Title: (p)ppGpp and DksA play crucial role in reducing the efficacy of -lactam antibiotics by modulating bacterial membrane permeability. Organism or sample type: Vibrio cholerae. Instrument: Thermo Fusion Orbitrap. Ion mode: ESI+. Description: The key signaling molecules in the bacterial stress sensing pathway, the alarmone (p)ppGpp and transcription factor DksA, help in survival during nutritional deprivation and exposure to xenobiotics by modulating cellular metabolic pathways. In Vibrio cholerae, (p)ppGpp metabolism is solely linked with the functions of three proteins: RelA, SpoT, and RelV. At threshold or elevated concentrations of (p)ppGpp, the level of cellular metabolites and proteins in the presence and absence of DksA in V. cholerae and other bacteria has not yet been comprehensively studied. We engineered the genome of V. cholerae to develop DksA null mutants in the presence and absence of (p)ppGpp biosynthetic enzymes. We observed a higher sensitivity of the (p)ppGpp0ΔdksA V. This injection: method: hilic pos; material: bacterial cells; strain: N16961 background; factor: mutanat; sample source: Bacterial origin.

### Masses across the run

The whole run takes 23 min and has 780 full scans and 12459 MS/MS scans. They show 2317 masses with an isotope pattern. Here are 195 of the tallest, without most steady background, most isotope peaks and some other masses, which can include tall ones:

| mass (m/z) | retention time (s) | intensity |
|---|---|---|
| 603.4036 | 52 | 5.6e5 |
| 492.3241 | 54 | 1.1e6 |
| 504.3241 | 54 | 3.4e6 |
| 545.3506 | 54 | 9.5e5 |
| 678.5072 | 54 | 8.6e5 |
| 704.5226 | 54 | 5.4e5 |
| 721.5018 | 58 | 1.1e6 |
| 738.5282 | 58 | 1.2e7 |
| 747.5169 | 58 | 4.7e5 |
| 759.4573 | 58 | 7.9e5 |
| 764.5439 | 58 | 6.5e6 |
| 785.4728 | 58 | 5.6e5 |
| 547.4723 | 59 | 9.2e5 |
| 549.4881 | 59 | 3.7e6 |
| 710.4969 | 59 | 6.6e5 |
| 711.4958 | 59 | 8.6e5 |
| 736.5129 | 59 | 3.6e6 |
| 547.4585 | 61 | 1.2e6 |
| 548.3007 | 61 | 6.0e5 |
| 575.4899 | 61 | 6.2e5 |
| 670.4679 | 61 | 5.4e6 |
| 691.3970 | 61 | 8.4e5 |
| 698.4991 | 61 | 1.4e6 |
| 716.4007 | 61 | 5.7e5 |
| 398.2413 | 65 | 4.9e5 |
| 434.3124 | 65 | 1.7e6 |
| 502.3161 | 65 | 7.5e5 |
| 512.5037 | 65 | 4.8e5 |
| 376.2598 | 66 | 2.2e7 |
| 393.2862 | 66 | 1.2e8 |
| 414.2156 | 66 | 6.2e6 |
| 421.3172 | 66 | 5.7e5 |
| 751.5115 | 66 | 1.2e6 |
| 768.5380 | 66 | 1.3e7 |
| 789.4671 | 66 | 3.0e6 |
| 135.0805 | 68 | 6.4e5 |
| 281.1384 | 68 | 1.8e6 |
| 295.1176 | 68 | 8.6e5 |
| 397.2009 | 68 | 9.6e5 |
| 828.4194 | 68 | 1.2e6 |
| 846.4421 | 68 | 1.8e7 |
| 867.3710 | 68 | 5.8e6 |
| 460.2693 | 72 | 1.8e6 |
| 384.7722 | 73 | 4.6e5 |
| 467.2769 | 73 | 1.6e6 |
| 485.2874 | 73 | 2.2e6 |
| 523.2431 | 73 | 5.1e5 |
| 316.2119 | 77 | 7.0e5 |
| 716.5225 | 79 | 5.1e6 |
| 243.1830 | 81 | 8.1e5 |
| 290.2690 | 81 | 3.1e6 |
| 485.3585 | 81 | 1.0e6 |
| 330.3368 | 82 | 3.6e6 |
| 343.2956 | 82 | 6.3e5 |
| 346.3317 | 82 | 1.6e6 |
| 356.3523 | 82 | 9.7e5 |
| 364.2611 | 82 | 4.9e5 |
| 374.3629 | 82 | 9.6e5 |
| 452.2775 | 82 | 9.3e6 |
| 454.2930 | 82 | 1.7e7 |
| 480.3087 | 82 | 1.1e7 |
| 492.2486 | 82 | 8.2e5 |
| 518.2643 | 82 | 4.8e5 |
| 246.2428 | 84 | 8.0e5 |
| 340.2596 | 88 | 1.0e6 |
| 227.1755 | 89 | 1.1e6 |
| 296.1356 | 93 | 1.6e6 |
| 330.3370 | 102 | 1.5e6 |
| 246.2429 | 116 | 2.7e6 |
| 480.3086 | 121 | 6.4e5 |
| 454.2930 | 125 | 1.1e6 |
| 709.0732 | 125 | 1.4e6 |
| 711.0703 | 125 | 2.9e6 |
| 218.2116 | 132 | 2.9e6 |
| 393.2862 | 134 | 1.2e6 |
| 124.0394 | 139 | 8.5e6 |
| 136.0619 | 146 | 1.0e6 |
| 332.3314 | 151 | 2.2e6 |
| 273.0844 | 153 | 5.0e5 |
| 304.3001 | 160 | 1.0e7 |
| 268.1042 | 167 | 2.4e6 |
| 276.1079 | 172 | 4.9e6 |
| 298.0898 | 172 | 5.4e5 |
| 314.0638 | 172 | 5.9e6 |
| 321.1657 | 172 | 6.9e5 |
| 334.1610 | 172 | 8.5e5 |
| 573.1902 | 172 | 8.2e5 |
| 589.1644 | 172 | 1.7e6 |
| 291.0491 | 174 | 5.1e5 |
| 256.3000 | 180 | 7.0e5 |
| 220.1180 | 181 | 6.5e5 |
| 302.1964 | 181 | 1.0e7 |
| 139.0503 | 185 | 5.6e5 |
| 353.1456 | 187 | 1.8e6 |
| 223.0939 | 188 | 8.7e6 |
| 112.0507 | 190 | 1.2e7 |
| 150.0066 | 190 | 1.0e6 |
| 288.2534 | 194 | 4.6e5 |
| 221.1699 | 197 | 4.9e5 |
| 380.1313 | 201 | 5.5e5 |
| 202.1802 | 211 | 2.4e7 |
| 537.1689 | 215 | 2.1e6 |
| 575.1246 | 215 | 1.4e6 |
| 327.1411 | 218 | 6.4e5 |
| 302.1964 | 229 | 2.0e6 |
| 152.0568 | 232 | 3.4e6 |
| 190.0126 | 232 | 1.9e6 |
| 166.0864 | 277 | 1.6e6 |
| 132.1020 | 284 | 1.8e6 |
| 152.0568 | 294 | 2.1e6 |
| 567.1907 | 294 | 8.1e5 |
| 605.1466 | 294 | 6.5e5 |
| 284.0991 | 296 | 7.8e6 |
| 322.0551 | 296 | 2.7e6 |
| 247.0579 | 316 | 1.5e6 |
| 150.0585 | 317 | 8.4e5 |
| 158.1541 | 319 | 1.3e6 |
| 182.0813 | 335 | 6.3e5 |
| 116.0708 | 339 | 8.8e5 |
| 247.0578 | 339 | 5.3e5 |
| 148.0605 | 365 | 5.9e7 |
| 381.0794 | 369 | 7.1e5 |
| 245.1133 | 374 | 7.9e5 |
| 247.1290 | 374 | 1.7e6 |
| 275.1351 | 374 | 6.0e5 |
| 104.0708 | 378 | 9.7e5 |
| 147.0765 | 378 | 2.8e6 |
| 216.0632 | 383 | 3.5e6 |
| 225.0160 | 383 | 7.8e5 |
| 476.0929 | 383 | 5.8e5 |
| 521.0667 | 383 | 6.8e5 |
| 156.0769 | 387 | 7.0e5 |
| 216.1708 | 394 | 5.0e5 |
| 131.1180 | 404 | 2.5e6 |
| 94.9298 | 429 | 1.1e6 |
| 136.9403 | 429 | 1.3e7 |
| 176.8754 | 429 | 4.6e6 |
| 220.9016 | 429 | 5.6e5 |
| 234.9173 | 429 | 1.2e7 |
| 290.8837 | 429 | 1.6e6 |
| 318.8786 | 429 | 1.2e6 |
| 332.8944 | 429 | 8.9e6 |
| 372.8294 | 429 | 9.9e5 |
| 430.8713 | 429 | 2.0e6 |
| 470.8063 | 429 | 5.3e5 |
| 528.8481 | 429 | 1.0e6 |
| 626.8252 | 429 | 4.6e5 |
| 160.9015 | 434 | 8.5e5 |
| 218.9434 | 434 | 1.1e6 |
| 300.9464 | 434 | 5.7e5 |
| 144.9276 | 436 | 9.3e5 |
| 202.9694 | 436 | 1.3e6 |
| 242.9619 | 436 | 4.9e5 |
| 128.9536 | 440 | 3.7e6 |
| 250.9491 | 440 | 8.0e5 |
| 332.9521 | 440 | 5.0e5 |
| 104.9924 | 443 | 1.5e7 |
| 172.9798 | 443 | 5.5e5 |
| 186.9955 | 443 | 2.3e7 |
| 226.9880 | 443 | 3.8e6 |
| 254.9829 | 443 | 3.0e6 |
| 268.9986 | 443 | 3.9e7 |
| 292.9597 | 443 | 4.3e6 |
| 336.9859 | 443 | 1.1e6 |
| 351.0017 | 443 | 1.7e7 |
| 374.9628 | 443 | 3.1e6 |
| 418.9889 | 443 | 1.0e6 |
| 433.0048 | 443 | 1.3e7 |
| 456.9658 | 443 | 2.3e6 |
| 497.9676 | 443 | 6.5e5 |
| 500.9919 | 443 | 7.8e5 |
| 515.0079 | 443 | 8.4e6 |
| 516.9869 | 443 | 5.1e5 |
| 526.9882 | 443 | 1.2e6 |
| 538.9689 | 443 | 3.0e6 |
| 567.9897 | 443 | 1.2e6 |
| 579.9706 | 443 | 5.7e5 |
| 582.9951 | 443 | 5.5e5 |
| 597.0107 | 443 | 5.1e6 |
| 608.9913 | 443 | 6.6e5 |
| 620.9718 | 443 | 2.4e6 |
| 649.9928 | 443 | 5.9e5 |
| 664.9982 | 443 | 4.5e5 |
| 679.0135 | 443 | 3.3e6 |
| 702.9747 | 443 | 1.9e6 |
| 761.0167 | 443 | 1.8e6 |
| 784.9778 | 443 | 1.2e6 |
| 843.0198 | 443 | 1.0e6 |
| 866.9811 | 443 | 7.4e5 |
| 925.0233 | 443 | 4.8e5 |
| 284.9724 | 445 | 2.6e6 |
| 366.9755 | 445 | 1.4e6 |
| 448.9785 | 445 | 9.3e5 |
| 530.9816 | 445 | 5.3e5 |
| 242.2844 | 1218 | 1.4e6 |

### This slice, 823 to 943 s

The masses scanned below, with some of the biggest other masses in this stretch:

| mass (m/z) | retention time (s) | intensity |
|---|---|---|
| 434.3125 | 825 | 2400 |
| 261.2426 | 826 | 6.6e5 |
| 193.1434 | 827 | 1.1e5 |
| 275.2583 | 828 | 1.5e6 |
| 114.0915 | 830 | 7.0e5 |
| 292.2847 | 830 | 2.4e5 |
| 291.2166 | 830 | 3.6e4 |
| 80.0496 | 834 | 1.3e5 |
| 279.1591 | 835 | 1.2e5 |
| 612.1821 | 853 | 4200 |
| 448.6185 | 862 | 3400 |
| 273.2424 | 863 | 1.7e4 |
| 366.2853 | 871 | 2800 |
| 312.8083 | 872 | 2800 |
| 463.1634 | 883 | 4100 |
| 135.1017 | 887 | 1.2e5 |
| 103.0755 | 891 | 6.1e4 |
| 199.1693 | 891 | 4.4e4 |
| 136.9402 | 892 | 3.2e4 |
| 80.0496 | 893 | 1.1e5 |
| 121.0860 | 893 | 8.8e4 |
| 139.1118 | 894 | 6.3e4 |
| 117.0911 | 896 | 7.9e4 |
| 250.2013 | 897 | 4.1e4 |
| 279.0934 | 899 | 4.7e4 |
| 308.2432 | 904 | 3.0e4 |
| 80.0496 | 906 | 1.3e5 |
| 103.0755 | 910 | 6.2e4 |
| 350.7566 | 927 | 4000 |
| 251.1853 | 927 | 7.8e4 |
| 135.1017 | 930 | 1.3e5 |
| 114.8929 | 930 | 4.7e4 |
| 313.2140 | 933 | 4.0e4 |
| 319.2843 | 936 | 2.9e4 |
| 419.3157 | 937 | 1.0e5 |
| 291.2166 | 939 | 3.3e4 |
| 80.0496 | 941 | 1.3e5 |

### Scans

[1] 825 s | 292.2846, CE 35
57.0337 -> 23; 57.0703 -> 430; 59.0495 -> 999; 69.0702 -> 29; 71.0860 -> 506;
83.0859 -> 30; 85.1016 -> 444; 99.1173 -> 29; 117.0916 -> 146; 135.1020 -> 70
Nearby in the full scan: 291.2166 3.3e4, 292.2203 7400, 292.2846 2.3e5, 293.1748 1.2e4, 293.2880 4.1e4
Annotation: C16H38NO3+; most likely C16H34O3 as [M+NH4]+. No structure assigned. (p = 0.95).
Annotated peaks: m/z 57.0703 C4H9+ | m/z 59.0495 C3H7O+ | m/z 71.0860 C5H11+ | m/z 85.1016 C6H13+ | m/z 117.0916 C6H13O2+ | m/z 135.1020 C6H15O3+ loss of C10H23N

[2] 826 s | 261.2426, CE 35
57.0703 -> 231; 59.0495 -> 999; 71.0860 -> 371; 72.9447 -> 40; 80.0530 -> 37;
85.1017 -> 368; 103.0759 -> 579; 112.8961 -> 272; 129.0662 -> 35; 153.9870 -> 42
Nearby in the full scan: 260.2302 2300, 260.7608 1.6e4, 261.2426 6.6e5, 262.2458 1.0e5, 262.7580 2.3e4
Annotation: C15H33O3+; most likely C15H32O3 as [M+H]+. No structure assigned. (p = 0.97). Class: Organooxygen compounds.
Annotated peaks: m/z 57.0703 C4H9+ | m/z 59.0495 C3H7O+ | m/z 71.0860 C5H11+ loss of C10H22O3 | m/z 85.1017 C6H13+ loss of C9H20O3 | m/z 103.0759 C5H11O2+ loss of C10H22O
Candidates for C15H32O3 [M+H]+, with the chance of each: 1-[2-(2-methoxyethoxy)ethoxy]decane, CCCCCCCCCCOCCOCCOC 45% | something else 55%

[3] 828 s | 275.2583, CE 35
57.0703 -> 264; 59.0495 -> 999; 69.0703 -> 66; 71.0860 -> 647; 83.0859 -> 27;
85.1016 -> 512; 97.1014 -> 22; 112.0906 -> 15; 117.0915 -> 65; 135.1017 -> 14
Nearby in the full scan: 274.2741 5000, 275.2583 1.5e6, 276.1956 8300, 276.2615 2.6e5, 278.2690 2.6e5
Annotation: C16H35O3+; most likely C16H34O3 as [M+H]+. No structure assigned. (p = 0.99).
Annotated peaks: m/z 57.0703 C4H9+ | m/z 59.0495 C3H7O+ | m/z 69.0703 C5H9+ | m/z 71.0860 C5H11+ | m/z 85.1016 C6H13+ loss of C10H22O3 | m/z 117.0915 C6H13O2+ loss of C10H22O
Candidates for C16H34O3 [M+H]+, with the chance of each: 1-(1-decoxypropan-2-yloxy)propan-2-ol, CCCCCCCCCCOCC(C)OCC(C)O 11% | CC(C)CCCC(C)CCOCC(C)OCC(C)O (in silico) 8% | something else 81%

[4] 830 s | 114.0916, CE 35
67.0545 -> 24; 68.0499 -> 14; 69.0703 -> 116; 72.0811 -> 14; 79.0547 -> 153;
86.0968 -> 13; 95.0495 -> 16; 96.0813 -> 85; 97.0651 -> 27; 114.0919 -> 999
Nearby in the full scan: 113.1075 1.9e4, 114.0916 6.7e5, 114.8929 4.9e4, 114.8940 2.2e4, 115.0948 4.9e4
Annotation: The ion is C6H12NO+. (p = 1.00).
Annotated peaks: m/z 67.0545 C5H7+ loss of CH5NO | m/z 68.0499 C4H6N+ loss of C2H6O | m/z 69.0703 C5H9+ loss of CH3NO | m/z 72.0811 C4H10N+ loss of C2H2O | m/z 79.0547 C6H7+ loss of H2O + NH3 | m/z 86.0968 C5H12N+ loss of CO | m/z 96.0813 C6H10N+ loss of H2O | m/z 97.0651 C6H9O+ loss of NH3 | m/z 114.0919 C6H12NO+ (precursor)

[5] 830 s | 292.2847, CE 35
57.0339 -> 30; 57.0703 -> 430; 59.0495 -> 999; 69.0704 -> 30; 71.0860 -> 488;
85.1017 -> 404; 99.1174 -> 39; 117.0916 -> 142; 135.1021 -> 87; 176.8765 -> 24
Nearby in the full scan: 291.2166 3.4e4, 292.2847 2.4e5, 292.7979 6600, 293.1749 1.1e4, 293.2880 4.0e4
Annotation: C16H38NO3+; most likely C16H34O3 as [M+NH4]+. No structure assigned. (p = 0.95).
Annotated peaks: m/z 57.0703 C4H9+ | m/z 59.0495 C3H7O+ | m/z 71.0860 C5H11+ | m/z 85.1017 C6H13+ | m/z 117.0916 C6H13O2+ | m/z 135.1021 C6H15O3+ loss of C10H23N

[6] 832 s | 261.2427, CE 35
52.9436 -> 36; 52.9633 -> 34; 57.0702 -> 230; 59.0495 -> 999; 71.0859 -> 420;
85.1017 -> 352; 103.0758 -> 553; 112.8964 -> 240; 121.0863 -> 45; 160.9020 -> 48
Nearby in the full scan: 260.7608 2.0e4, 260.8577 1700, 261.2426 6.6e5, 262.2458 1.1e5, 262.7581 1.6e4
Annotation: C15H33O3+; most likely C15H32O3 as [M+H]+. No structure assigned. (p = 0.97). Class: Organooxygen compounds.
Annotated peaks: m/z 57.0702 C4H9+ | m/z 59.0495 C3H7O+ | m/z 71.0859 C5H11+ loss of C10H22O3 | m/z 85.1017 C6H13+ loss of C9H20O3 | m/z 103.0758 C5H11O2+ loss of C10H22O | m/z 121.0863 C5H13O3+ loss of C10H20
Candidates for C15H32O3 [M+H]+, with the chance of each: 1-[2-(2-methoxyethoxy)ethoxy]decane, CCCCCCCCCCOCCOCCOC 45% | something else 55%

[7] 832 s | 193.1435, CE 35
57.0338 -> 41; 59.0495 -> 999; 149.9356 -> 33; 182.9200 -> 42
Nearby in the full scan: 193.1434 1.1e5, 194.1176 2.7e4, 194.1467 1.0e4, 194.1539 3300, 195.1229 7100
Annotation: The ion is C9H21O4+. (p = 0.97).
Annotated peaks: m/z 57.0338 C3H5O+ | m/z 59.0495 C3H7O+ loss of C6H14O3

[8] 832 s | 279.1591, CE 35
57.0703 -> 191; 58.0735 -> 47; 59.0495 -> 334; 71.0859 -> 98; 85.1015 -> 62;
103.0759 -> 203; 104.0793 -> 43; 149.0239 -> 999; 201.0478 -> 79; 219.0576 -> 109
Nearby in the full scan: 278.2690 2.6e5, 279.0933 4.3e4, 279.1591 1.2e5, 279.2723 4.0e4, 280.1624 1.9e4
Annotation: The ion is C16H23O4+. (p = 0.99). Class: Benzene and substituted derivatives.
Annotated peaks: m/z 57.0703 C4H9+ | m/z 59.0495 C3H7O+ | m/z 71.0859 C5H11+ | m/z 85.1015 C6H13+ loss of C10H10O4 | m/z 103.0759 C5H11O2+ loss of C11H12O2 | m/z 149.0239 C8H5O3+ loss of C8H18O
Candidates for C16H22O4 [M+H]+, with the chance of each: Diisobutyl phthalate, CC(C)COC(=O)c1ccccc1C(=O)OCC(C)C 13% | Octyl hydrogen phthalate, CCCCCCCCOC(=O)c1ccccc1C(=O)O 7% | Dibutyl phthalate, CCCCOC(=O)c1ccccc1C(=O)OCCCC 7% | something else 73%

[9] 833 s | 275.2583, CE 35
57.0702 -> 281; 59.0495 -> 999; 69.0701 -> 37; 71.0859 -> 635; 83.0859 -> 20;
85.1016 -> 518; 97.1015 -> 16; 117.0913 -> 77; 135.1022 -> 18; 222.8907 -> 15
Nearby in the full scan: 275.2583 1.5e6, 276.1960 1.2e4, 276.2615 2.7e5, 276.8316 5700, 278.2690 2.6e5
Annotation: C16H35O3+; most likely C16H34O3 as [M+H]+. No structure assigned. (p = 0.99).
Annotated peaks: m/z 57.0702 C4H9+ | m/z 59.0495 C3H7O+ | m/z 71.0859 C5H11+ | m/z 85.1016 C6H13+ loss of C10H22O3 | m/z 117.0913 C6H13O2+ loss of C10H22O
Candidates for C16H34O3 [M+H]+, with the chance of each: 1-(1-decoxypropan-2-yloxy)propan-2-ol, CCCCCCCCCCOCC(C)OCC(C)O 11% | CC(C)CCCC(C)CCOCC(C)OCC(C)O (in silico) 8% | something else 81%

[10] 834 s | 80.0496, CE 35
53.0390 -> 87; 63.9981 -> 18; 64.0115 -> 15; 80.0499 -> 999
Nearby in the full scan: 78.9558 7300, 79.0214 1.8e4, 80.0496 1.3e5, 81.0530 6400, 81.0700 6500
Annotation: The ion is C5H6N+. May be an in-source fragment. (p = 0.98).
Annotated peaks: m/z 53.0390 C4H5+ loss of HCN | m/z 80.0499 C5H6N+ (precursor)

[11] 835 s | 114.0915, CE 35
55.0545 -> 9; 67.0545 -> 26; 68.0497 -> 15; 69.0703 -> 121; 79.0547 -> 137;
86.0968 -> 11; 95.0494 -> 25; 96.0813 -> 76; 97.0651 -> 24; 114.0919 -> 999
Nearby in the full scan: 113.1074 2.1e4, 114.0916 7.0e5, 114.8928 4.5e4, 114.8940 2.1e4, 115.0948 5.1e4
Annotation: The ion is C6H12NO+. (p = 1.00).
Annotated peaks: m/z 55.0545 C4H7+ loss of C2H5NO | m/z 67.0545 C5H7+ loss of CH5NO | m/z 68.0497 C4H6N+ loss of C2H6O | m/z 69.0703 C5H9+ loss of CH3NO | m/z 79.0547 C6H7+ loss of H2O + NH3 | m/z 86.0968 C5H12N+ loss of CO | m/z 96.0813 C6H10N+ loss of H2O | m/z 97.0651 C6H9O+ loss of NH3 | m/z 114.0919 C6H12NO+ (precursor)

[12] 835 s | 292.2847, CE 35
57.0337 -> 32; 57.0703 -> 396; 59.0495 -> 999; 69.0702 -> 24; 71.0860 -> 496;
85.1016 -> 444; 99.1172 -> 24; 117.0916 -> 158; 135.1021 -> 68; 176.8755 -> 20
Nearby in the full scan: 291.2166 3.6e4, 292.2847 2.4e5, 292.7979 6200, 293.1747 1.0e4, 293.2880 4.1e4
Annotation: C16H38NO3+; most likely C16H34O3 as [M+NH4]+. No structure assigned. (p = 0.95).
Annotated peaks: m/z 57.0703 C4H9+ | m/z 59.0495 C3H7O+ | m/z 71.0860 C5H11+ | m/z 85.1016 C6H13+ | m/z 117.0916 C6H13O2+ | m/z 135.1021 C6H15O3+ loss of C10H23N

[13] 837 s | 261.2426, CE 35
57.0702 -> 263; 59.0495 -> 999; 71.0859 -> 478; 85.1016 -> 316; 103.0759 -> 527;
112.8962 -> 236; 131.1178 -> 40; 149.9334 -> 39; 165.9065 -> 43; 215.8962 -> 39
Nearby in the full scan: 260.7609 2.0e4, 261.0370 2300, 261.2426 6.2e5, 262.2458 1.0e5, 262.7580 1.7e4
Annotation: C15H33O3+; most likely C15H32O3 as [M+H]+. No structure assigned. (p = 0.97). Class: Organooxygen compounds.
Annotated peaks: m/z 57.0702 C4H9+ | m/z 59.0495 C3H7O+ | m/z 71.0859 C5H11+ loss of C10H22O3 | m/z 85.1016 C6H13+ loss of C9H20O3 | m/z 103.0759 C5H11O2+ loss of C10H22O
Candidates for C15H32O3 [M+H]+, with the chance of each: 1-[2-(2-methoxyethoxy)ethoxy]decane, CCCCCCCCCCOCCOCCOC 45% | something else 55%

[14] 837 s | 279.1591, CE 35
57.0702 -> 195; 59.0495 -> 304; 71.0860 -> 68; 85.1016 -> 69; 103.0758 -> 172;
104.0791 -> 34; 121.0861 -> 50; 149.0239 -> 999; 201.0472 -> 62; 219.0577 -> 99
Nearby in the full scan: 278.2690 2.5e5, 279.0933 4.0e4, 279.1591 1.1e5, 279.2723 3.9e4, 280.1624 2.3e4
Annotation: C16H23O4+; most likely C16H22O4 as [M+H]+. No structure assigned. (p = 1.00). Class: Benzene and substituted derivatives.
Annotated peaks: m/z 57.0702 C4H9+ | m/z 59.0495 C3H7O+ | m/z 71.0860 C5H11+ | m/z 85.1016 C6H13+ loss of C10H10O4 | m/z 103.0758 C5H11O2+ loss of C11H12O2 | m/z 121.0861 C5H13O3+ loss of C11H10O | m/z 149.0239 C8H5O3+ loss of C8H18O

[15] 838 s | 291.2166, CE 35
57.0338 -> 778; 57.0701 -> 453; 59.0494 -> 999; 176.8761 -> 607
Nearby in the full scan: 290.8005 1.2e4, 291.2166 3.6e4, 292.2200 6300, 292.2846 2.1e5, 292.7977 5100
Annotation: The ion is C15H31O5+. (p = 0.92).
Annotated peaks: m/z 57.0338 C3H5O+ | m/z 57.0701 C4H9+ | m/z 59.0494 C3H7O+

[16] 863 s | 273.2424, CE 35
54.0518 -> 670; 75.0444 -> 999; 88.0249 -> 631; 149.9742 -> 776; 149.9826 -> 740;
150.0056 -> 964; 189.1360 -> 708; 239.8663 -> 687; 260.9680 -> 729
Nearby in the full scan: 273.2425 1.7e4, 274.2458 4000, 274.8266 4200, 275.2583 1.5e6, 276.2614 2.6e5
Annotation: C16H33O3+; most likely C16H32O3 as [M+H]+. No structure assigned. Some main peaks are unassigned, so the spectrum may be mixed.

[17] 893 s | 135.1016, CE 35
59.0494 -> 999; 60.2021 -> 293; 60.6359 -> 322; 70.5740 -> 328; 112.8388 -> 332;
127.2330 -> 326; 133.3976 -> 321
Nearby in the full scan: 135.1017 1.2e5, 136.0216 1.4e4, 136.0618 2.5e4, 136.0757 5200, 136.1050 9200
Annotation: The ion is C6H15O3+. This scan alone may not settle the call. Some main peaks are unassigned, so the spectrum may be mixed.

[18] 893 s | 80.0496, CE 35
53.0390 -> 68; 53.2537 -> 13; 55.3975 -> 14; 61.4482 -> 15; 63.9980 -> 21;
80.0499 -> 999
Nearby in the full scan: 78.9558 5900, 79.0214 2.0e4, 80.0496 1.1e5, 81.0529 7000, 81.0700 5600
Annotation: The ion is C5H6N+. (p = 1.00).
Annotated peaks: m/z 53.0390 C4H5+ loss of HCN | m/z 80.0499 C5H6N+ (precursor)

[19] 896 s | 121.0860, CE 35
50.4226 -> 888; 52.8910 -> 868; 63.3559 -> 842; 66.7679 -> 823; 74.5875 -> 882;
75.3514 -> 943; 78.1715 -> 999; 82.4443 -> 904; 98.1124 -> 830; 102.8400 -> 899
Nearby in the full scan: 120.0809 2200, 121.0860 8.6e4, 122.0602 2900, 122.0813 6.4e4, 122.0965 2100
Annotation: Ion formula probably C5H13O3+. This scan alone may not settle the call. Some main peaks are unassigned, so the spectrum may be mixed.

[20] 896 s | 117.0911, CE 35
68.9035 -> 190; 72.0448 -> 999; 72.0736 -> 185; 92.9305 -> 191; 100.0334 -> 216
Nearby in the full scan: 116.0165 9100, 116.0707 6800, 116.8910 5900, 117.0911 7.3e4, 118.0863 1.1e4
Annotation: C6H13O2+; most likely C6H12O2 as [M+H]+. No structure assigned. Some main peaks are unassigned, so the spectrum may be mixed.

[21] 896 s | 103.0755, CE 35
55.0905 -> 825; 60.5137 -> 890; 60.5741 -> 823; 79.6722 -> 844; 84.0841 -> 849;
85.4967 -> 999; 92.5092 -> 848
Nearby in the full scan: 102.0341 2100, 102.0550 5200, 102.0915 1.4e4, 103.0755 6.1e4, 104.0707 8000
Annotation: The ion is C5H11O2+. This scan alone may not settle the call. Some main peaks are unassigned, so the spectrum may be mixed.

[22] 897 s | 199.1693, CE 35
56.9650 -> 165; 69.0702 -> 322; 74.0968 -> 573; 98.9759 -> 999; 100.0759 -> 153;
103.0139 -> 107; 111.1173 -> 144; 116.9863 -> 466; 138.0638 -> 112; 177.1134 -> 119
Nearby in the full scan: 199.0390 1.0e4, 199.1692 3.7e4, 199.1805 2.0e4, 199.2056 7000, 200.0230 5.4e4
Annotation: Ion formula probably C12H23O2+. Some main peaks are unassigned, so the spectrum may be mixed. The spectrum may be mixed.

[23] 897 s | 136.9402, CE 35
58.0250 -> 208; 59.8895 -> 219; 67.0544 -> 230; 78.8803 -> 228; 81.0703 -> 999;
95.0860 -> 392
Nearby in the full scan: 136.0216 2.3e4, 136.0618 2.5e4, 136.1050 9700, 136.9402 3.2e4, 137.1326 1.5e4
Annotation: No formula scored well. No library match.

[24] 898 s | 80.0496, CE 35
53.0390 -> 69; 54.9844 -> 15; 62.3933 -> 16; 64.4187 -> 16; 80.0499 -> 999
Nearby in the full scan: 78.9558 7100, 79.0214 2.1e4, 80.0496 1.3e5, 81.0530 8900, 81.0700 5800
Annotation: The ion is C5H6N+. This scan alone may not settle the call. (p = 0.97).
Annotated peaks: m/z 53.0390 C4H5+ loss of HCN | m/z 80.0499 C5H6N+ (precursor)

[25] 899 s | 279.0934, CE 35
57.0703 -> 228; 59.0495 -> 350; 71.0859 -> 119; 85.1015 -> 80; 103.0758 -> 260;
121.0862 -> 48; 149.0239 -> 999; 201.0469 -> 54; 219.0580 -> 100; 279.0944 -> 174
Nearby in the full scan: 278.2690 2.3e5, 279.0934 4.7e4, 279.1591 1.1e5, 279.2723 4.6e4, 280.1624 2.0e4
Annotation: Ion formula probably C18H16OP+. Some main peaks are unassigned, so the spectrum may be mixed. The spectrum may be mixed.

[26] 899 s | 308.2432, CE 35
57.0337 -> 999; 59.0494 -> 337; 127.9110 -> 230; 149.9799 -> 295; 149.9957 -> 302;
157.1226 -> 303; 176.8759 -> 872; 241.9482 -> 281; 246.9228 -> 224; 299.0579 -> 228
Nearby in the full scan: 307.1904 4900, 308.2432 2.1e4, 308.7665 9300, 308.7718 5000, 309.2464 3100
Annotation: The ion is C15H34NO5+. This ion alone may not settle the call. Some main peaks are unassigned, so the spectrum may be mixed.

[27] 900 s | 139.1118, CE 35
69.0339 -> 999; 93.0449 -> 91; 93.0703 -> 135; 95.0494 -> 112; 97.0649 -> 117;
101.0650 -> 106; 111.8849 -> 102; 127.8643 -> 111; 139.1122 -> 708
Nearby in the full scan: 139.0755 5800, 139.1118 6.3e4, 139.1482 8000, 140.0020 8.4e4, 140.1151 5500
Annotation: Tentatively Isophorone, CC1=CC(=O)CC(C)(C)C1 (C9H14O, [M+H]+). (p = 0.50).
Annotated peaks: m/z 69.0339 C4H5O+ loss of C5H10 | m/z 93.0703 C7H9+ loss of C2H6O | m/z 95.0494 C6H7O+ loss of C3H8 | m/z 97.0649 C6H9O+ loss of C3H6 | m/z 139.1122 C9H15O+ (precursor)
Candidates for C9H14O [M+H]+, with the chance of each: Isophorone, CC1=CC(=O)CC(C)(C)C1 50% | 3,4,5-trimethylcyclohex-2-en-1-one, CC1=CC(=O)CC(C)C1C 7% | 4-ethyl-3,4-dimethylcyclopent-2-en-1-one, CCC1(C)CC(=O)C=C1C 5% | 5-ethyl-3-methylcyclohex-2-en-1-one, CCC1CC(=O)C=C(C)C1 3% | something else 35%

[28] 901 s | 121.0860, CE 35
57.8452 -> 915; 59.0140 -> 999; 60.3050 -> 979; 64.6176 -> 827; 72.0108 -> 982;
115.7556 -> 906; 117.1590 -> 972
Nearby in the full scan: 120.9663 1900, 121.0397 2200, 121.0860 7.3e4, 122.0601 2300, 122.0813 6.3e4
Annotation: Ion formula probably C5H13O3+. Some main peaks are unassigned, so the spectrum may be mixed.

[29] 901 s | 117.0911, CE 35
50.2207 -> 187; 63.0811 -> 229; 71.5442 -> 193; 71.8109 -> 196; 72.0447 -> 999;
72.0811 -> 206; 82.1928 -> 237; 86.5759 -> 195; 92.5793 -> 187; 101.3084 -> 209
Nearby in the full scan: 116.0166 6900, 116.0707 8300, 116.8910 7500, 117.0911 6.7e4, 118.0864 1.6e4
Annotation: C6H13O2+; most likely C6H12O2 as [M+H]+. No structure assigned. Some main peaks are unassigned, so the spectrum may be mixed.

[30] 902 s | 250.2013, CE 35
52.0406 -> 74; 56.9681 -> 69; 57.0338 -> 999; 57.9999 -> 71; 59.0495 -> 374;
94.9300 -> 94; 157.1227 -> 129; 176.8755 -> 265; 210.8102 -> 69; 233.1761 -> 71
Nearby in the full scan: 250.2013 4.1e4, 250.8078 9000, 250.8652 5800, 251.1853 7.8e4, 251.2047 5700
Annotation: C12H28NO4+; most likely C12H24O4 as [M+NH4]+. No structure assigned. This scan alone may not settle the call. (p = 0.76).
Annotated peaks: m/z 57.0338 C3H5O+ | m/z 59.0495 C3H7O+ loss of C9H21NO3 | m/z 157.1227 C9H17O2+ | m/z 233.1761 C12H25O4+ loss of NH3
Candidates for C12H24O4 [M+NH4]+, with the chance of each: C=CCOCC(C)OCC(C)OCC(C)O 31% | 2-[2-(2-prop-2-enoxypropoxy)propoxy]propan-1-ol, C=CCOC(C)COC(C)COC(C)CO 7% | something else 62%

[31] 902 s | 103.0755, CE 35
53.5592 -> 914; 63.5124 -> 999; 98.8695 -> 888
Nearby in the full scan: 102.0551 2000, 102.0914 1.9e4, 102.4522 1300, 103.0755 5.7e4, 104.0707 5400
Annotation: The ion is C5H11O2+. This scan alone may not settle the call. Some main peaks are unassigned, so the spectrum may be mixed.

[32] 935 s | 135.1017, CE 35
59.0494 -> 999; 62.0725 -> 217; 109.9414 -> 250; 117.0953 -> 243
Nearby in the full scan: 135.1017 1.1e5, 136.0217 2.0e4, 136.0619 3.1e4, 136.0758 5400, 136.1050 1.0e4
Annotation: C6H15O3+; most likely C6H14O3 as [M+H]+. No structure assigned. (p = 0.81).
Annotated peaks: m/z 59.0494 C3H7O+ loss of C3H8O2
Candidates for C6H14O3 [M+H]+, with the chance of each: 1,2,6-Hexanetriol, OCCCCC(O)CO 38% | Diglyme, COCCOCCOC 10% | poly(propylene glycol) macromolecule, CC(O)COC(C)CO 8% | something else 44%

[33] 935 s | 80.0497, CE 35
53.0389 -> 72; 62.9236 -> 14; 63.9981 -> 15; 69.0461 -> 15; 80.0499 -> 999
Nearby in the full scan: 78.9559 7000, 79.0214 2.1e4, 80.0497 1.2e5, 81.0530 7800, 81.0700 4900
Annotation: Ion formula probably C5H6N+. (p = 0.89).
Annotated peaks: m/z 53.0389 C4H5+ loss of HCN | m/z 80.0499 C5H6N+ (precursor)

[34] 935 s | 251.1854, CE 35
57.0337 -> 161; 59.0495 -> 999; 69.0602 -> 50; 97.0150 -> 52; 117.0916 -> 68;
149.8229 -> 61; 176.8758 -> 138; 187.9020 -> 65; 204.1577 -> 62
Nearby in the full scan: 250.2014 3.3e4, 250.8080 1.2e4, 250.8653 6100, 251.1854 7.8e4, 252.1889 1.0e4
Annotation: Tentatively Tetrapropylene glycol, CC(O)COC(C)COC(C)COC(C)CO (C12H26O5, [M+H]+). (p = 0.52). Class: Organooxygen compounds.
Annotated peaks: m/z 57.0337 C3H5O+ | m/z 59.0495 C3H7O+ loss of C9H20O4 | m/z 117.0916 C6H13O2+ loss of C6H14O3
Candidates for C12H26O5 [M+H]+, with the chance of each: Tetrapropylene glycol, CC(O)COC(C)COC(C)COC(C)CO 52% | CC(O)COC(C)COCC(C)OCC(C)O 6% | 1-[2-[2-(2-hydroxypropoxy)propoxy]propoxy]propan-2-ol, CC(O)COCC(C)OCC(C)OCC(C)O 5% | CC(O)COCC(C)OC(C)COCC(C)O 5% | 3-[3-[3-(3-hydroxypropoxy)propoxy]propoxy]propan-1-ol, OCCCOCCCOCCCOCCCO 5% | something else 27%

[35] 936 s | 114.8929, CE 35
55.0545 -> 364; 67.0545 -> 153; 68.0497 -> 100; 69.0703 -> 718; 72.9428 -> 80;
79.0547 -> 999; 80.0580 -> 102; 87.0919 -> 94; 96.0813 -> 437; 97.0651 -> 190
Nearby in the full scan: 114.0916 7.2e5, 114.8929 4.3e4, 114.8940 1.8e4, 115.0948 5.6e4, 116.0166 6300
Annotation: No formula scored well. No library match. The spectrum may be mixed.

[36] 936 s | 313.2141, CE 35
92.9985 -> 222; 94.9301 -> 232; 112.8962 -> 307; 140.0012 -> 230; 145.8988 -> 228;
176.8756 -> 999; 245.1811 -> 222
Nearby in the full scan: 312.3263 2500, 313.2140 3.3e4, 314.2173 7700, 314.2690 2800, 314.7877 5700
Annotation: The ion is C16H34KO3+. This ion alone may not settle the call. Some main peaks are unassigned, so the spectrum may be mixed.

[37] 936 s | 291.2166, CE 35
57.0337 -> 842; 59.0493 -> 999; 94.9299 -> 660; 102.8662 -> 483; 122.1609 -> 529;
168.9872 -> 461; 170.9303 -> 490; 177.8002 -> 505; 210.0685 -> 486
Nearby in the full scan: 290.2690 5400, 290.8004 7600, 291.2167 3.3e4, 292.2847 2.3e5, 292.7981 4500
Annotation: Ion formula probably C15H31O5+. Some main peaks are unassigned, so the spectrum may be mixed.

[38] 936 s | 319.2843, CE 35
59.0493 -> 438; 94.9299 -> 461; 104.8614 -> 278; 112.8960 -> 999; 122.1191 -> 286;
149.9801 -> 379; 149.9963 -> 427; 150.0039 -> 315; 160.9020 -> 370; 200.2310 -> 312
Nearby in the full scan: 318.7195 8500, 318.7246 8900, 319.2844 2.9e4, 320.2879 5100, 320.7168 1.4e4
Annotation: Ion formula probably C18H39O4+. This ion alone may not settle the call. Some main peaks are unassigned, so the spectrum may be mixed.

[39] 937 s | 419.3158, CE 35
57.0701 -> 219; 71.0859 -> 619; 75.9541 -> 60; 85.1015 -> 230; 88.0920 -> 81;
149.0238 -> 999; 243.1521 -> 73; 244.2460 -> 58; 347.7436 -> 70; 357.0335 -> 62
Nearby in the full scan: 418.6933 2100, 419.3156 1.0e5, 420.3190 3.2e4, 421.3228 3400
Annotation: Ranked ion formulas (unconfirmed): C26H43O4+ 0.81. If C26H43O4+: assigned product ions: 149.0238 C8H5O3+, 85.1015 C6H13+, 71.0859 C5H11+, 57.0701 C4H9+. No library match.

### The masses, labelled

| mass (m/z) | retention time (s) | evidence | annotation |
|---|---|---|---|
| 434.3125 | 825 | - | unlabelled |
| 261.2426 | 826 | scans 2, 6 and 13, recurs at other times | probably C15H32O3 [M+H]+ (perhaps background, or a peak's tail) |
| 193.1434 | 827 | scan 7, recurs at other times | C9H21O4+ (perhaps background, or a peak's tail) |
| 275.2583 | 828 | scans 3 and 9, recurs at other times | probably C16H34O3 [M+H]+ (perhaps background, or a peak's tail) |
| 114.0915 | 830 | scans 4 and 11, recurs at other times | C6H12NO+ (perhaps background, or a peak's tail) |
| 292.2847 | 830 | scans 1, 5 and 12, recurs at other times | probably C16H34O3 [M+NH4]+ (perhaps background, or a peak's tail) |
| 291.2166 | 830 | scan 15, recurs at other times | C15H31O5+ (perhaps background, or a peak's tail) |
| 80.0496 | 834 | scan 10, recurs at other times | C5H6N+ (perhaps background, or a peak's tail) |
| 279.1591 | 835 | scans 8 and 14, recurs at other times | probably C16H22O4 [M+H]+ (perhaps background, or a peak's tail) |
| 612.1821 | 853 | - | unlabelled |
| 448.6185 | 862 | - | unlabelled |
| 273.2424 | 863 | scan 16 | probably C16H32O3 [M+H]+ (the spectrum may be mixed) |
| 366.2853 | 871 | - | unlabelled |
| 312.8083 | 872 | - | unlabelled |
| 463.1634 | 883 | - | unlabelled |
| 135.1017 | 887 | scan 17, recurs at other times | probably C6H15O3+ (the spectrum may be mixed) (perhaps background, or a peak's tail) |
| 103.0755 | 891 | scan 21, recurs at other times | probably C5H11O2+ (the spectrum may be mixed) (perhaps background, or a peak's tail) |
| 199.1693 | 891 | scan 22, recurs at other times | tentatively C12H23O2+ (the spectrum may be mixed) (perhaps background, or a peak's tail) |
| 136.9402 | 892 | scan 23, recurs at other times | unlabelled (perhaps background, or a peak's tail) |
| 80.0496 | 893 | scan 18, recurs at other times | C5H6N+ (perhaps background, or a peak's tail) |
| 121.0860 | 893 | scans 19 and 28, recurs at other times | tentatively C5H13O3+ (the spectrum may be mixed) (perhaps background, or a peak's tail) |
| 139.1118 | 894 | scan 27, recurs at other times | tentatively Isophorone, C9H14O [M+H]+ (perhaps background, or a peak's tail) |
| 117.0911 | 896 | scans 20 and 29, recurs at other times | probably C6H12O2 [M+H]+ (the spectrum may be mixed) (perhaps background, or a peak's tail) |
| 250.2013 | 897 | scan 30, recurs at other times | probably C12H24O4 [M+NH4]+ (perhaps background, or a peak's tail) |
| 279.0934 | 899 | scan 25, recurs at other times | tentatively C18H16OP+ (the spectrum may be mixed) (perhaps background, or a peak's tail) |
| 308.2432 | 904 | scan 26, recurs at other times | probably C15H34NO5+ (the spectrum may be mixed) (perhaps background, or a peak's tail) |
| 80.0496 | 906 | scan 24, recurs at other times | probably C5H6N+ (perhaps background, or a peak's tail) |
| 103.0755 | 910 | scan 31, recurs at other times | probably C5H11O2+ (the spectrum may be mixed) (perhaps background, or a peak's tail) |
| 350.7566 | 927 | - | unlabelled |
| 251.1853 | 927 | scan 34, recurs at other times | tentatively Tetrapropylene glycol, C12H26O5 [M+H]+, usually a lab contaminant (perhaps background, or a peak's tail) |
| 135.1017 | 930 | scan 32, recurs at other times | probably C6H14O3 [M+H]+ (perhaps background, or a peak's tail) |
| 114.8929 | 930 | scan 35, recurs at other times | unlabelled (perhaps background, or a peak's tail) |
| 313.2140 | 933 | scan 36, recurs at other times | probably C16H34KO3+ (the spectrum may be mixed) (perhaps background, or a peak's tail) |
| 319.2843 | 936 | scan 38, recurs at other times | tentatively C18H39O4+ (the spectrum may be mixed) (perhaps background, or a peak's tail) |
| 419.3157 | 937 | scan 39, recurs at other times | unlabelled (perhaps background, or a peak's tail) |
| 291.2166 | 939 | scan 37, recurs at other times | tentatively C15H31O5+ (the spectrum may be mixed) (perhaps background, or a peak's tail) |
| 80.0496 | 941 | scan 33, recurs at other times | tentatively C5H6N+ (perhaps background, or a peak's tail) |